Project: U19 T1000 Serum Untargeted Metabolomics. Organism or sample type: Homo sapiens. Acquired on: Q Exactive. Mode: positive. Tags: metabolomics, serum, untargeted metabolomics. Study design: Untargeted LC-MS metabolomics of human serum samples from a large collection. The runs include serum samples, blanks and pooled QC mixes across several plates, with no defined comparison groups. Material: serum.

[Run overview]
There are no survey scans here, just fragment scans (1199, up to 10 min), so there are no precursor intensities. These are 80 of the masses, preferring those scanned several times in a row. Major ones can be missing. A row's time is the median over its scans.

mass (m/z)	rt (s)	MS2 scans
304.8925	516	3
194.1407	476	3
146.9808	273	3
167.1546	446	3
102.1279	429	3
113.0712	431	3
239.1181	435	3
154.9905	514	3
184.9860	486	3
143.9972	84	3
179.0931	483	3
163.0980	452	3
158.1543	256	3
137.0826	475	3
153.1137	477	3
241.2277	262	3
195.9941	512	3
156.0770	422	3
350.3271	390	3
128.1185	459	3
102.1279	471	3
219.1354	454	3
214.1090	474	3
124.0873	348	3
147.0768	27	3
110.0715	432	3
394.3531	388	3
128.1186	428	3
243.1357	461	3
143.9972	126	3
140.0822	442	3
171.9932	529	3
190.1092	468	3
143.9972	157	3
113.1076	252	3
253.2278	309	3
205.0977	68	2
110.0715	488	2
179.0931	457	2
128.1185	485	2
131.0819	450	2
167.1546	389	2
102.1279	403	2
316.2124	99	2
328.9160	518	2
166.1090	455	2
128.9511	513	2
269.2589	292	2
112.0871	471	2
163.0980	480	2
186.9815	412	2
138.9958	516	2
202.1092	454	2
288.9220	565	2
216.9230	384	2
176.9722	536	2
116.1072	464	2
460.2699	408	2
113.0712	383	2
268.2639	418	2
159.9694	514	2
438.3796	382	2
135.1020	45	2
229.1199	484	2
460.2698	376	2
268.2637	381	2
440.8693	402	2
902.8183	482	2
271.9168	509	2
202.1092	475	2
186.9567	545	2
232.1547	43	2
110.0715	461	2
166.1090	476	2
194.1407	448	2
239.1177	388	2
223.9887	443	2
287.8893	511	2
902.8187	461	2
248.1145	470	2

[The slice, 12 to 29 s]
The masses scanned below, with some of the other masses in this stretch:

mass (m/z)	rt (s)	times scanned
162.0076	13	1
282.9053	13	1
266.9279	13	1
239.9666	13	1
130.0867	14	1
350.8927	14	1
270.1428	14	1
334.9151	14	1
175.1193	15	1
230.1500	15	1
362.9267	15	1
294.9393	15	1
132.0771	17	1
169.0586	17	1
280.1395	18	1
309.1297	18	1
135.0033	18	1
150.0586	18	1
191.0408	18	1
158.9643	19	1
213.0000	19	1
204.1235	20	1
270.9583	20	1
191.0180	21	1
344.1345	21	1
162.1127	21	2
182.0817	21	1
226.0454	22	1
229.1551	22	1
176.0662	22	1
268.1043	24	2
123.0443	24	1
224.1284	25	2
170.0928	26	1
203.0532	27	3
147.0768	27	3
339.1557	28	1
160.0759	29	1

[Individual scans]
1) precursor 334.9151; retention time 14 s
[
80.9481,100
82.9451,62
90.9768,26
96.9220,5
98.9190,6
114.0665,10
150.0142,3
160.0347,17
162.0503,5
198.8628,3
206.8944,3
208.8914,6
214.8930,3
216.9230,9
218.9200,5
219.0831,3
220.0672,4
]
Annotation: Likely inorganic or metal-containing ion. Estimated probability 0.80.

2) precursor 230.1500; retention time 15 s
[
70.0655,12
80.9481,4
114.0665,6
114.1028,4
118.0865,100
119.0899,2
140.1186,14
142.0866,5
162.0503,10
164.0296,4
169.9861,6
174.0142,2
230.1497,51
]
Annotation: By mass alone: 142.0866 C7H12NO2+, 140.1186 C7H14N3+, 118.0865 C5H12NO2+, 114.0665 C4H8N3O+, 70.0655 C4H8N+. Tentative formulas, best first: C10H20N3O3+, score 0.11. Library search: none.

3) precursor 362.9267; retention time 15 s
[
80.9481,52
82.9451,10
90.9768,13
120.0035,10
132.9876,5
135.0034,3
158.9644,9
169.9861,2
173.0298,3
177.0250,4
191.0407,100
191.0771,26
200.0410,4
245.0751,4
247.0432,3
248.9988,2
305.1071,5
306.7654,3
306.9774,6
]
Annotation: Likely salt cluster ion. This scan alone may not settle the call. Estimated probability 0.78.

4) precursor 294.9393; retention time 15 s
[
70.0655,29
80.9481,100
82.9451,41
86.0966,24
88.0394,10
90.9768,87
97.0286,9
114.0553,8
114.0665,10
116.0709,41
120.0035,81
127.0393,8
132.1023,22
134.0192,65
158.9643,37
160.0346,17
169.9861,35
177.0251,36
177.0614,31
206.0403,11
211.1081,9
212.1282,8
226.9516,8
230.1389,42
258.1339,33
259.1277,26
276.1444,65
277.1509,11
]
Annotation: Likely salt cluster ion. This scan alone may not settle the call. Estimated probability 0.78.

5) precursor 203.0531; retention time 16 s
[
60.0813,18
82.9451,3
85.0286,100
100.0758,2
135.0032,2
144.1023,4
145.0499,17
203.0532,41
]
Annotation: Tentative composition C6H12NaO6+. Estimated probability 0.52.
Fragment ions: 85.0286 = C4H5O2+ | 145.0499 = C6H9O4+ | 203.0532 = C6H12NaO6+ precursor

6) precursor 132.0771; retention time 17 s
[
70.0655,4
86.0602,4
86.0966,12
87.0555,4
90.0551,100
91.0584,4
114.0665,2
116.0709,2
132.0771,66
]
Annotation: [M+H]+ of C4H9N3O2, probably Creatine, CN(CC(=O)O)C(=N)N. Estimated probability 0.89.
Fragment ions: 90.0551 = C3H8NO2+ (CH2N2 lost) | 132.0771 = C4H10N3O2+ precursor
Chance of each structure for C4H9N3O2 [M+H]+: 0.89 Creatine, CN(CC(=O)O)C(=N)N | 0.11 other

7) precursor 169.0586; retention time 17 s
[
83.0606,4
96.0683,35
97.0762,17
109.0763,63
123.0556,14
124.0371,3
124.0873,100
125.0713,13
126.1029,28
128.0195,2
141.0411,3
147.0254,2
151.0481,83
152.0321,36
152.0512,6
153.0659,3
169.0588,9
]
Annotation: Composition C5H10N2NaO3+; not identified further.

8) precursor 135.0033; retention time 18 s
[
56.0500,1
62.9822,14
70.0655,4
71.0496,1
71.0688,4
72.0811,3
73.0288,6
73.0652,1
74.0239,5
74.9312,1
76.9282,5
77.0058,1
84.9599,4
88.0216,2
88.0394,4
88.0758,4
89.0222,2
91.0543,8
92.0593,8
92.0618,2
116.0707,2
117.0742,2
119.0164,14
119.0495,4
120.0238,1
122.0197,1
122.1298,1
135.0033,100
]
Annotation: Formula: undetermined. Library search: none.

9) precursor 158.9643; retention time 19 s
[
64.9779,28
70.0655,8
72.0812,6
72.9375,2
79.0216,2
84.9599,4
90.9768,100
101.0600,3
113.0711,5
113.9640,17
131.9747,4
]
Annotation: Likely salt cluster ion. This scan alone may not settle the call. Estimated probability 0.78.

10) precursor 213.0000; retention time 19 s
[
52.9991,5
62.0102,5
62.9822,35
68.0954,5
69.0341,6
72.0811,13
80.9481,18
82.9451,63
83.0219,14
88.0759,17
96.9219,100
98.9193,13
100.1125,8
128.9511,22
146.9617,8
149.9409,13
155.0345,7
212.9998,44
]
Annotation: Likely inorganic or metal-containing ion. Estimated probability 0.80.

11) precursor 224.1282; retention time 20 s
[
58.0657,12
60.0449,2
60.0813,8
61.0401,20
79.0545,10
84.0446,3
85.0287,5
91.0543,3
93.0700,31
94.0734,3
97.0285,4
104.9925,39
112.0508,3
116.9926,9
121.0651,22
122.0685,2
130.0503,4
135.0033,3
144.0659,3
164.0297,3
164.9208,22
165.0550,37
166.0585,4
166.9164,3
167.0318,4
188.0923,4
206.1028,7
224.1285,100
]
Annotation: Tentative composition C12H18NO3+. Estimated probability 0.57.
Fragment ions: 58.0657 = C3H8N+ | 60.0449 = C2H6NO+ | 60.0813 = C3H10N+ | 79.0545 = C6H7+ | 84.0446 = C4H6NO+ | 85.0287 = C4H5O2+ | 91.0543 = C7H7+ | 93.0700 = C7H9+ | 97.0285 = C5H5O2+ | 121.0651 = C8H9O+ | 130.0503 = C5H8NO3+ (C7H10 lost) | 144.0659 = C6H10NO3+ (C6H8 lost) | 165.0550 = C9H9O3+ (C3H9N lost) | 224.1285 = C12H18NO3+ precursor

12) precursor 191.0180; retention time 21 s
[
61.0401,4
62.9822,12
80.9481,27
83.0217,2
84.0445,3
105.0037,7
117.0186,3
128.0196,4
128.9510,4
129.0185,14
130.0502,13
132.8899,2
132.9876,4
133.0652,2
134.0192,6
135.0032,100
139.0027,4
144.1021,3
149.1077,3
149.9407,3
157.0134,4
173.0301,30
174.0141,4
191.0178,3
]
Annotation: Composition C5H4N4NaO3+; not identified further. This ion alone may not settle the call.

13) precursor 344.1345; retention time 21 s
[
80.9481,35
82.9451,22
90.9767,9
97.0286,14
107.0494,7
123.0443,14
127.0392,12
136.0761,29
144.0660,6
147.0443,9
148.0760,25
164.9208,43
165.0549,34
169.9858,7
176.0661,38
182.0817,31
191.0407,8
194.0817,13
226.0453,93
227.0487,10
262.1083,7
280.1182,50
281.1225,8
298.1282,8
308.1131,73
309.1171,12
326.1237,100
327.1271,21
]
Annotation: [M+H]+ of C15H21NO8; probably N-Fructosyl tyrosine, O=C(O)C(Cc1ccc(O)cc1)NCC1(O)OC(CO)C(O)C1O or a near isomer. Estimated probability 0.85.
Fragment ions: 97.0286 = C5H5O2+ | 107.0494 = C7H7O+ | 123.0443 = C7H7O2+ | 127.0392 = C6H7O3+ | 136.0761 = C8H10NO+ | 144.0660 = C6H10NO3+ | 147.0443 = C9H7O2+ | 148.0760 = C9H10NO+ | 165.0549 = C9H9O3+ | 182.0817 = C9H12NO3+ | 194.0817 = C10H12NO3+ | 262.1083 = C14H16NO4+ | 280.1182 = C14H18NO5+ (CH2O2 + H2O lost) | 298.1282 = C14H20NO6+ (CH2O2 lost) | 308.1131 = C15H18NO6+ (2 H2O lost) | 326.1237 = C15H20NO7+ (H2O lost)
Chance of each structure for C15H21NO8 [M+H]+: 0.25 N-Fructosyl tyrosine, O=C(O)C(Cc1ccc(O)cc1)NCC1(O)OC(CO)C(O)C1O | 0.17 N-(1-deoxy-fructopyranos-1-yl)-tyrosine betaine, O=C(O)C(Cc1ccc(O)cc1)NCC1(O)OCC(O)C(O)C1O | 0.03 O=C(O)C(Cc1ccc(O)cc1)NCC(=O)C(O)C(O)C(O)CO | 0.55 other

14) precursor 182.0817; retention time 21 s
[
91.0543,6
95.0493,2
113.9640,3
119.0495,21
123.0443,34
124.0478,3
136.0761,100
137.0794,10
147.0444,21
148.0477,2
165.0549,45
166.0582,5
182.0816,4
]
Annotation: Putatively Tyrosine (C9H11NO3, [M+H]+): NC(Cc1ccc(O)cc1)C(=O)O. Belongs to Carboxylic acids and derivatives.
Fragment ions: 91.0543 = C7H7+ (C2H5NO3 lost) | 95.0493 = C6H7O+ (C3H5NO2 lost) | 119.0495 = C8H7O+ (CH5NO2 lost) | 123.0443 = C7H7O2+ (C2H5NO lost) | 136.0761 = C8H10NO+ (CH2O2 lost) | 147.0444 = C9H7O2+ (H2O + NH3 lost) | 165.0549 = C9H9O3+ (NH3 lost) | 182.0816 = C9H12NO3+ precursor

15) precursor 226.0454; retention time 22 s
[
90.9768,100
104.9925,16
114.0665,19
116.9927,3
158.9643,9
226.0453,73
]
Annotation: Comes out with scan 14, and together they fit one molecule, C9H11NO3, as [M+H]+ there and [M+2Na-H]+ here. Without that clue: Likely inorganic or metal-containing ion. Estimated probability 0.80.

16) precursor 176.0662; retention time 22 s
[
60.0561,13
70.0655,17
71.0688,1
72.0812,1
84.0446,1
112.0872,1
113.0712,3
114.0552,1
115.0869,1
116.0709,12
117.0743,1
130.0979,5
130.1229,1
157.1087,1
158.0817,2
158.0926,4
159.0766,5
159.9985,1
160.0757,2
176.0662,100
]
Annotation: By mass alone: 113.0712 C5H9N2O+. Formula: undetermined. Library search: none.

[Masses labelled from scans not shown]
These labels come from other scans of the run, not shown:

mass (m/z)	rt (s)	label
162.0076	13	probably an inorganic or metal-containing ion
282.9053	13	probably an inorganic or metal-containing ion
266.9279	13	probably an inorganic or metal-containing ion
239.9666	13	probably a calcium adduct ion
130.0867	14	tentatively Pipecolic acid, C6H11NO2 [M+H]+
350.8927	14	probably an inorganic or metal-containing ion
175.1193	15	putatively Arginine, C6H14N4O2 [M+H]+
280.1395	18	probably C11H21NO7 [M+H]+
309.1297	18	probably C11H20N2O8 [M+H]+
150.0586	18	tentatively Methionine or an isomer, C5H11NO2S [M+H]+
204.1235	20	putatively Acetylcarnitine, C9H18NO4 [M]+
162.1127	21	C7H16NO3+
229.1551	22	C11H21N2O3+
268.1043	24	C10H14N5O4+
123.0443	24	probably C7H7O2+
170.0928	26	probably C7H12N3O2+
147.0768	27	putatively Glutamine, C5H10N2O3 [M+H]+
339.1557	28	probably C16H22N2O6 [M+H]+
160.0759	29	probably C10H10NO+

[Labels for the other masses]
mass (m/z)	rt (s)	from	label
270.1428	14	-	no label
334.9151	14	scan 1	probably an inorganic or metal-containing ion
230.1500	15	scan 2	no label
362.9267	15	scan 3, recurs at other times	probably a salt cluster ion (perhaps background, or a peak's tail)
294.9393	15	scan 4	probably a salt cluster ion
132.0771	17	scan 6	likely Creatine, C4H9N3O2 [M+H]+
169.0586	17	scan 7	probably C5H10N2NaO3+
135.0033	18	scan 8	no label
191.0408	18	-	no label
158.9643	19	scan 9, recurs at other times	probably a salt cluster ion (perhaps background, or a peak's tail)
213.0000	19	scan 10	probably an inorganic or metal-containing ion
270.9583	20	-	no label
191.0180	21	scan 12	probably C5H4N4NaO3+
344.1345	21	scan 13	likely N-Fructosyl tyrosine or an isomer, C15H21NO8 [M+H]+
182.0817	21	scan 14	putatively Tyrosine, C9H11NO3 [M+H]+
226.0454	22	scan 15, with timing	probably [M+2Na-H]+ of the molecule that gives 182.0817 (putatively Tyrosine)
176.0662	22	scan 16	no label
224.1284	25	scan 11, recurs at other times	tentatively C12H18NO3+ (perhaps background, or a peak's tail)
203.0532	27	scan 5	tentatively C6H12NaO6+

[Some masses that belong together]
- At 21 s, 2 masses probably come from one molecule, putatively Tyrosine (C9H11NO3): 182.0817 [M+H]+ and 226.0454 [M+2Na-H]+.